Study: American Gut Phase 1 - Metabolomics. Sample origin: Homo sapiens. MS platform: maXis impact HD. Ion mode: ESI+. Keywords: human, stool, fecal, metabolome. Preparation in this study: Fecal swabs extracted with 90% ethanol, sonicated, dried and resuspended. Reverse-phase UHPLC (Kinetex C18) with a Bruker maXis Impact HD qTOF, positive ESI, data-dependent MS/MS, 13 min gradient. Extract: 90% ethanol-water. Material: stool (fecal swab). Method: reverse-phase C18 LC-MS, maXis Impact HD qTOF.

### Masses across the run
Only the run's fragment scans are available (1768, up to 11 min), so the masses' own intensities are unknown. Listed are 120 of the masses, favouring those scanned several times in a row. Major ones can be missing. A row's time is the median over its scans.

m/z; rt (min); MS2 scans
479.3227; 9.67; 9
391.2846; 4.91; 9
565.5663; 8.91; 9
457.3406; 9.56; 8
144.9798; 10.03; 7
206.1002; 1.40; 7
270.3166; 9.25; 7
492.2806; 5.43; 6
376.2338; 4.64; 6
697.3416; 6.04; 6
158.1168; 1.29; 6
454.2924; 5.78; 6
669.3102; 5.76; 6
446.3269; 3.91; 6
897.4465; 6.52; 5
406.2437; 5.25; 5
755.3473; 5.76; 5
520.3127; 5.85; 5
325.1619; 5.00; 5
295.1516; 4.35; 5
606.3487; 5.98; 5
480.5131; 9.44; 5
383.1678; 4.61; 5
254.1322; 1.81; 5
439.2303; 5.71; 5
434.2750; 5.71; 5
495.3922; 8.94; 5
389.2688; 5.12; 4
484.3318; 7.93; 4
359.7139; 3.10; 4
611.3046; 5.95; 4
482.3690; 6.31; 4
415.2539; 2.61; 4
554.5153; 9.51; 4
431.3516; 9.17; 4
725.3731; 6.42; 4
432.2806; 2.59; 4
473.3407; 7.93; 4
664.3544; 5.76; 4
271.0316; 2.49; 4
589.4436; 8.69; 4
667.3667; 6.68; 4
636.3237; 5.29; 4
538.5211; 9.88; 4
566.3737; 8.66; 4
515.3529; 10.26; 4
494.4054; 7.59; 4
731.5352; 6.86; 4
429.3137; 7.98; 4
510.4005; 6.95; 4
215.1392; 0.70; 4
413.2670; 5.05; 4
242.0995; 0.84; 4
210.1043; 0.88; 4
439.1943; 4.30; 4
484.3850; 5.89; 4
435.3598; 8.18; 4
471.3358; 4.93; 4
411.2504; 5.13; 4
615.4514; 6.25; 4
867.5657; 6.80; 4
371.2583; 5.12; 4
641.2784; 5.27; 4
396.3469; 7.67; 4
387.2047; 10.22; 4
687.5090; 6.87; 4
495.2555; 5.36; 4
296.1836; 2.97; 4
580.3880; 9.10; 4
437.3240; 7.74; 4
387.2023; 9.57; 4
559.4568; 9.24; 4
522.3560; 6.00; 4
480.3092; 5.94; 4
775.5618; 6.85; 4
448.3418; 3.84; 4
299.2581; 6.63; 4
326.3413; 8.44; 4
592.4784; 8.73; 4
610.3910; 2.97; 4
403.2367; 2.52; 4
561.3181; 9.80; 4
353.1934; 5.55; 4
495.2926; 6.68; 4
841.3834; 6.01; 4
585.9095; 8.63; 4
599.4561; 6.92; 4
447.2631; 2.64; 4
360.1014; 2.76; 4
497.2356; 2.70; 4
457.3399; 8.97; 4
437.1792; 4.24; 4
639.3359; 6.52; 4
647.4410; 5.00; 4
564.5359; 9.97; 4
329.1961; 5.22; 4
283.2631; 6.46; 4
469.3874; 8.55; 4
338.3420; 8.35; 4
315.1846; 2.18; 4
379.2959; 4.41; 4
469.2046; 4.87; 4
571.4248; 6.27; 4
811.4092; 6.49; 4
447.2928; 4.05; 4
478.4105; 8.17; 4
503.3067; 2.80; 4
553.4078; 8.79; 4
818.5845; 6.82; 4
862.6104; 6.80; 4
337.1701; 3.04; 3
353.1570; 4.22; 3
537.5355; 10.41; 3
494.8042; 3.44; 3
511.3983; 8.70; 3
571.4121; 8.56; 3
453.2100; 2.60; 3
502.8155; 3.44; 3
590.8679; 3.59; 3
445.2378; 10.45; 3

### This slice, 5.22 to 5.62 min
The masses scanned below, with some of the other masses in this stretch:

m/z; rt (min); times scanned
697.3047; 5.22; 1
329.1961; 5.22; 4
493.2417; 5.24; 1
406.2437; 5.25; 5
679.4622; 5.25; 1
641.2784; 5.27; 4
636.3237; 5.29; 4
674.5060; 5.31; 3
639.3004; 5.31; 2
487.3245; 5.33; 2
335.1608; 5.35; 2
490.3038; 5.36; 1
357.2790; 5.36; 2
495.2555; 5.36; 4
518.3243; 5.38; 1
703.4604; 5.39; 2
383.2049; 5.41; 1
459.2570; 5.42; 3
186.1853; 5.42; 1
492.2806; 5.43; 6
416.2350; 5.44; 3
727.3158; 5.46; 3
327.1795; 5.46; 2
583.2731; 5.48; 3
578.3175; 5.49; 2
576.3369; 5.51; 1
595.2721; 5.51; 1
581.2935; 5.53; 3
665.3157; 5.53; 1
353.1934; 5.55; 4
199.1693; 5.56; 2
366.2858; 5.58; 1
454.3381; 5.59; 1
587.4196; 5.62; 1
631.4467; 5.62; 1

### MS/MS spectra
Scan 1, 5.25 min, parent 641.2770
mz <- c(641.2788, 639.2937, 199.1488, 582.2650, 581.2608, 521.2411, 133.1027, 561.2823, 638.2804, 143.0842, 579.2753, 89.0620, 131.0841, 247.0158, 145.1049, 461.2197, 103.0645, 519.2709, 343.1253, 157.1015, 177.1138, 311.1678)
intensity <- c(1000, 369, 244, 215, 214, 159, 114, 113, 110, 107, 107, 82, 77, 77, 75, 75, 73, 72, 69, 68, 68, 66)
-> Tentative composition C29H46NaO14+. A better scan would help confirm this.

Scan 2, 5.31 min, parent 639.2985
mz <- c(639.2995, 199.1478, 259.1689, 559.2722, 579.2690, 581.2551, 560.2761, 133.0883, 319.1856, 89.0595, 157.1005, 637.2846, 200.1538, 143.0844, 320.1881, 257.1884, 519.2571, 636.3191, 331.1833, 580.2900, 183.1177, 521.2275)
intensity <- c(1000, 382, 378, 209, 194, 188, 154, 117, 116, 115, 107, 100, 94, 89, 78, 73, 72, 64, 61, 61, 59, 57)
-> Tentative composition C30H48NaO13+. A better scan would help confirm this.
Fragment ions:
  89.0595 C4H9O2+
  143.0844 C11H11+
  157.1005 C12H13+
  199.1478 C15H19+
  257.1884 C18H25O+
  259.1689 C17H23O2+
  319.1856 C17H28NaO4+
  639.2995 C30H48NaO13+ (precursor)

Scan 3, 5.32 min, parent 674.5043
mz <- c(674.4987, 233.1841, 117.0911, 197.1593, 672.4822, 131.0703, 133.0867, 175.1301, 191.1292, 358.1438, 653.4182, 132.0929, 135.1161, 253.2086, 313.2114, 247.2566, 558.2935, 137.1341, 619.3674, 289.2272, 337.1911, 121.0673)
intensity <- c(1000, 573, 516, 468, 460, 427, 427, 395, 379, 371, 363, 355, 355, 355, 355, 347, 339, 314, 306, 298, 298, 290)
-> Tentative composition C33H72NO12+. A better scan would help confirm this. Much of the strong signal is not assigned to this ion.

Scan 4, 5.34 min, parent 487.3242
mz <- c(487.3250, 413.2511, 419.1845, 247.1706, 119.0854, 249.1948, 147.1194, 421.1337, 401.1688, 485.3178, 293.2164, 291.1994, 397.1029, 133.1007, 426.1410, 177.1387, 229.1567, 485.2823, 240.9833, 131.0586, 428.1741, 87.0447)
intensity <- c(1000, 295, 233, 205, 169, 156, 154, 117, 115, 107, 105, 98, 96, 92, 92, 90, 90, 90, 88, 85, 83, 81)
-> By mass alone: 119.0854 C9H11+, 87.0447 C4H7O2+.

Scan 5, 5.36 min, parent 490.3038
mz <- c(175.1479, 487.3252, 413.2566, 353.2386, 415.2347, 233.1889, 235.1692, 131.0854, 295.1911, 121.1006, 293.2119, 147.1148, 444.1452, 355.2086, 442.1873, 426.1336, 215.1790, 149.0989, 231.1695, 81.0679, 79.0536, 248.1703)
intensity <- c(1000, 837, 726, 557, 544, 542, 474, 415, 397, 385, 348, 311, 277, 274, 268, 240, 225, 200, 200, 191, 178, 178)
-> The ion is C24H44NO9+.

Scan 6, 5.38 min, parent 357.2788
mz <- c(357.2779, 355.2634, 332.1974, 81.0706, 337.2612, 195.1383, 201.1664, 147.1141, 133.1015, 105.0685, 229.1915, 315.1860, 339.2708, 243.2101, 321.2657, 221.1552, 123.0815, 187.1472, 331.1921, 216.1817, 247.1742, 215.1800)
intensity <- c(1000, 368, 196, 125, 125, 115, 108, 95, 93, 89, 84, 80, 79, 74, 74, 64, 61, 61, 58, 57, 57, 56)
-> Tentative composition C24H37O2+.

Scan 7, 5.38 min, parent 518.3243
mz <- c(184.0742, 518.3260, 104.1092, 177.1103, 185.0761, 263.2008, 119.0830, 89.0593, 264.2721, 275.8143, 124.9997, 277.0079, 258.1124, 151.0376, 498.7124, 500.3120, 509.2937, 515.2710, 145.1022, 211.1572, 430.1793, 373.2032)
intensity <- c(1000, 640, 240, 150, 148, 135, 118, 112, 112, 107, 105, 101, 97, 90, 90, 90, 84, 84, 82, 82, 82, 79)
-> By mass alone: 89.0593 C4H9O2+. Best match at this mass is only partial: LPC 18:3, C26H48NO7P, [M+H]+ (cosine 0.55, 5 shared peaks).

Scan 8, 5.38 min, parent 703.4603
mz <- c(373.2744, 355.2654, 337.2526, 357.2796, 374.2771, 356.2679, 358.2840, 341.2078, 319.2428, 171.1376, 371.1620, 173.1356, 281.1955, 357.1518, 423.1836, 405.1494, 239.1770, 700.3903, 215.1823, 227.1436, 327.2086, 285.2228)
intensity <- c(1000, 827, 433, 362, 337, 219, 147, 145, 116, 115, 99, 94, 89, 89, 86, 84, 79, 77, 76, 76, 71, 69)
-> By mass alone: 171.1376 C10H19O2+.

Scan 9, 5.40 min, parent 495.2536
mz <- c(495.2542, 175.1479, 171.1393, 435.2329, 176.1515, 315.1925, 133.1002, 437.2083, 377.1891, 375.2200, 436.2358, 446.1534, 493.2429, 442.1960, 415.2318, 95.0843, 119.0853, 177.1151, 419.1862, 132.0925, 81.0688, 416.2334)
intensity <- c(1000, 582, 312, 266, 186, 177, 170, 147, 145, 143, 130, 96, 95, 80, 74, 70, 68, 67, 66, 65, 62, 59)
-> Tentative composition C24H40NaO9+. A better scan would help confirm this.
Fragment ions:
  81.0688 C6H9+
  95.0843 C7H11+
  119.0853 C9H11+
  132.0925 C10H12+•
  175.1479 C13H19+
  315.1925 C18H28NaO3+
  415.2318 C21H35O8+
  435.2329 C22H36NaO7+
  495.2542 C24H40NaO9+ (precursor)

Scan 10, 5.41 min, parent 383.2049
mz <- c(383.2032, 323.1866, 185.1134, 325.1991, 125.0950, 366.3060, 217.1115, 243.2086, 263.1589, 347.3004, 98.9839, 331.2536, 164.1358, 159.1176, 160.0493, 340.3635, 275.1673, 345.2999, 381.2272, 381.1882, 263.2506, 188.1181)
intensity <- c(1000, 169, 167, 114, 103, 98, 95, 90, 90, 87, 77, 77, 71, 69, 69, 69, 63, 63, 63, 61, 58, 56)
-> Tentative composition C18H32NaO7+. A better scan would help confirm this.

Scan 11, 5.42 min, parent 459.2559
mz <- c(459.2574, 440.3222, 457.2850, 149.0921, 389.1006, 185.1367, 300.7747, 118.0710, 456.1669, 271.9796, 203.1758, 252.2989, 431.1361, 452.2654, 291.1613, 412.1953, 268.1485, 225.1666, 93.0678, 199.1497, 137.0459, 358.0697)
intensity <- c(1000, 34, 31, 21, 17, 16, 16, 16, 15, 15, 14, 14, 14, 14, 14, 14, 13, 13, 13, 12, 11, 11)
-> The ion is C21H40NaO9+. This ion alone may not settle the call.

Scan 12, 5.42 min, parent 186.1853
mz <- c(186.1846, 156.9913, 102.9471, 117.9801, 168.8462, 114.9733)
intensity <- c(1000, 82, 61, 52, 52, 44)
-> Tentative composition C11H24NO+.

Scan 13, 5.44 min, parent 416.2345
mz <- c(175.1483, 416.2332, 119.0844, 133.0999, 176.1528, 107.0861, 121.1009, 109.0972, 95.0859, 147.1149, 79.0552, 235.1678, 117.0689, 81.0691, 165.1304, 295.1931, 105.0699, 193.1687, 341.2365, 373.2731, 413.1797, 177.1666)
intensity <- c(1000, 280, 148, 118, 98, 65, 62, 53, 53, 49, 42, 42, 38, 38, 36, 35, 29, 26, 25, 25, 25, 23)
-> [M+H]+ of C23H33N3O2S; best candidate, uncertain: Cc1cc(C(C)(C)C)cc(C)c1CN1CCN(c2ccc(S(N)(=O)=O)cc2)CC1.
Fragment ions:
  95.0859 C7H11+
  107.0861 C8H11+
  119.0844 C9H11+
  121.1009 C9H13+
  175.1483 C13H19+
  235.1678 C15H23O2+
  416.2332 C23H34N3O2S+ (precursor)
Possible structures for C23H33N3O2S [M+H]+ (probability):
  Cc1cc(C(C)(C)C)cc(C)c1CN1CCN(c2ccc(S(N)(=O)=O)cc2)CC1 (51%)
  not listed (49%)

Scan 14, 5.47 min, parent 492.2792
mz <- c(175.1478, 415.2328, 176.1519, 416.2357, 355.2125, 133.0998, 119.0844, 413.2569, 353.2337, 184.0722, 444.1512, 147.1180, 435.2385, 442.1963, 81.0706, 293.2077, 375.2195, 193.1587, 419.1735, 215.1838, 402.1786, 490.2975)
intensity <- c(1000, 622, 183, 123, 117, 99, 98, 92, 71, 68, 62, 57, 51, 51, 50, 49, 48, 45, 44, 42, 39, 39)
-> Likely formula C23H38O10 ([M+NH4]+, ion C23H42NO10+). A better scan would help confirm this.
Fragment ions:
  119.0844 C9H11+
  175.1478 C13H19+
  193.1587 C13H21O+
  355.2125 C22H29NO3+•
  415.2328 C21H35O8+

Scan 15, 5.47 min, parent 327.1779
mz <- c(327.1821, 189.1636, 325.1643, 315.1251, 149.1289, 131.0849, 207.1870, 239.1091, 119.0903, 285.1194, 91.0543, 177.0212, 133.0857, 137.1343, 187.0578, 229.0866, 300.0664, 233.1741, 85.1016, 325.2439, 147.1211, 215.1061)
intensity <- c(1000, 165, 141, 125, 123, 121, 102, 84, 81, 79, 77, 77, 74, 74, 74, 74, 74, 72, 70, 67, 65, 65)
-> By mass alone: 131.0849 C10H11+, 91.0543 C7H7+, 85.1016 C6H13+. Often a marker: 91.0543 (benzyl or tropylium); isomers are possible.

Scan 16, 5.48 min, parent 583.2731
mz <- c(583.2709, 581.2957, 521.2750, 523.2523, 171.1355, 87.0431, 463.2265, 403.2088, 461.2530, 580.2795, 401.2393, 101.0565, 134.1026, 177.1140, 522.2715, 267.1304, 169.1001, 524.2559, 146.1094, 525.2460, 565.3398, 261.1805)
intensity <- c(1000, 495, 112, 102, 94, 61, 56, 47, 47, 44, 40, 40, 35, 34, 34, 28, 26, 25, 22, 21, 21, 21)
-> Tentative composition C27H44NaO12+. A better scan would help confirm this.

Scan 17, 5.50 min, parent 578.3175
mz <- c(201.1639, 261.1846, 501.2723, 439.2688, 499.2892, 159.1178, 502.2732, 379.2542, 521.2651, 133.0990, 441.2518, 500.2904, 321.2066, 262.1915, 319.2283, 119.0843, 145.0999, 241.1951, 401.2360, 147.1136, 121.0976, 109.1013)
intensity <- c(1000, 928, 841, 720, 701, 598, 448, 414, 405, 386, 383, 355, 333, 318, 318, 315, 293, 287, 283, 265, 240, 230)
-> Tentative composition C27H48NO12+. A better scan would help confirm this.
Fragment ions:
  109.1013 C8H13+
  119.0843 C9H11+
  145.0999 C11H13+
  201.1639 C15H21+
  241.1951 C18H25+
  261.1846 C17H25O2+
  262.1915 C17H26O2+•
  321.2066 C19H29O4+
  401.2360 C17H37O10+
  439.2688 C24H39O7+
  441.2518 C26H35NO5+•
  499.2892 C26H43O9+
  502.2732 C25H42O10+•

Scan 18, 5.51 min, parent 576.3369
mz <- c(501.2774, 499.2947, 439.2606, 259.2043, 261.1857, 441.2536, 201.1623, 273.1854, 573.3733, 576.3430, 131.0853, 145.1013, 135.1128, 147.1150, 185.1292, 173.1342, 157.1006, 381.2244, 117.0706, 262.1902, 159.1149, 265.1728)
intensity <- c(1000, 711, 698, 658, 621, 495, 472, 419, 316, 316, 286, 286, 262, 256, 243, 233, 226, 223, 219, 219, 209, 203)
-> Tentative composition C28H50NO11+. A better scan would help confirm this.

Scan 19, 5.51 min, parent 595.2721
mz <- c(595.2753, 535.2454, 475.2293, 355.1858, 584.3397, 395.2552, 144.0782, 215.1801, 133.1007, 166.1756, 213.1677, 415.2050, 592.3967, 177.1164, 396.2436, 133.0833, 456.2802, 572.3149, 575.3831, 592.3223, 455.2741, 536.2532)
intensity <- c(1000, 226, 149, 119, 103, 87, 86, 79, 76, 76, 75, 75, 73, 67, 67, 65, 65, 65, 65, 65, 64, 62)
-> Mass differences fit C6H12O6 to 415.2050.

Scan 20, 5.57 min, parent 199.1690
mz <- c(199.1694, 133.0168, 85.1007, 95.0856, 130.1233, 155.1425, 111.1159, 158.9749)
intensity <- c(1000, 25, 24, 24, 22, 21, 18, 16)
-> Likely formula C12H22O2 ([M+H]+, ion C12H23O2+).
Fragment ions:
  85.1007 C6H13+
  95.0856 C7H11+
  111.1159 C8H15+
  155.1425 C10H19O+
  199.1694 C12H23O2+ (precursor)
Possible structures for C12H22O2 [M+H]+ (probability):
  3-Oxododecanal, CCCCCCCCCC(=O)CC=O (44%)
  2,5-bis(ethenoxy)-2,5-dimethylhexane, C=COC(C)(C)CCC(C)(C)OC=C (4%)
  Vinyl decanoate, C=COC(=O)CCCCCCCCC (4%)
  not listed (48%)

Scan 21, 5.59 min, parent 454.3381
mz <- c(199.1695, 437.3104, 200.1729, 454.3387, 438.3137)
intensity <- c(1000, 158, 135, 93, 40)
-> Likely CCCCCCCCCC(=O)OCCOCCOCCOCCOCCOCCO (C22H44O8, [M+NH4]+). Likely class: Fatty Acyls.
Fragment ions:
  199.1695 C12H23O2+ from *CCOC(=O)CCCCCCCCC
  437.3104 C22H45O8+
  454.3387 C22H48NO8+ (precursor)
Possible structures for C22H44O8 [M+NH4]+ (probability):
  CCCCCCCCCC(=O)OCCOCCOCCOCCOCCOCCO (77%)
  not listed (23%)

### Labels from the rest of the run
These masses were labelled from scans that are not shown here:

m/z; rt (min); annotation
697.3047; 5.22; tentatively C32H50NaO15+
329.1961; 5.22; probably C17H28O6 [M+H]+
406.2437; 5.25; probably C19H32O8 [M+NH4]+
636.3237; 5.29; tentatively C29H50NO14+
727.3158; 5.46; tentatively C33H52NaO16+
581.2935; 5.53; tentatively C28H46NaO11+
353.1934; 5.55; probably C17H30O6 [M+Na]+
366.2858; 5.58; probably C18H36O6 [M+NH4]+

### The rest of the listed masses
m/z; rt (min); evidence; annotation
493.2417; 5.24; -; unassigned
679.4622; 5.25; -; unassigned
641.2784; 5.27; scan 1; tentatively C29H46NaO14+
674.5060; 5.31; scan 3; tentatively C33H72NO12+ (the spectrum may be mixed)
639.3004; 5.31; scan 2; tentatively C30H48NaO13+
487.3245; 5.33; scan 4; unassigned
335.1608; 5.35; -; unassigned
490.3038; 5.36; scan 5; probably C24H44NO9+
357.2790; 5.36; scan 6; tentatively C24H37O2+
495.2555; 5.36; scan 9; tentatively C24H40NaO9+
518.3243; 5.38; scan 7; unassigned
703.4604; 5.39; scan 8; unassigned
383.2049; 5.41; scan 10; tentatively C18H32NaO7+
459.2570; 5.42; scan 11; probably C21H40NaO9+
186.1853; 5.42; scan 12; tentatively C11H24NO+
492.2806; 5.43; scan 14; probably C23H38O10 [M+NH4]+
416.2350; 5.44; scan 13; tentatively Cc1cc(C(C)(C)C)cc(C)c1CN1CCN(c2ccc(S(N)(=O)=O)cc2)CC1, C23H33N3O2S [M+H]+
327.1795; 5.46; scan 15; unassigned
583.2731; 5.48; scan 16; tentatively C27H44NaO12+
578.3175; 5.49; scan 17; tentatively C27H48NO12+
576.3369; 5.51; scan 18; tentatively C28H50NO11+
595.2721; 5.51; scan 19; unassigned
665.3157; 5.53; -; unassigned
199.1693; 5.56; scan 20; probably C12H22O2 [M+H]+
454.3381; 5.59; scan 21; likely CCCCCCCCCC(=O)OCCOCCOCCOCCOCCOCCO, C22H44O8 [M+NH4]+, usually a lab contaminant
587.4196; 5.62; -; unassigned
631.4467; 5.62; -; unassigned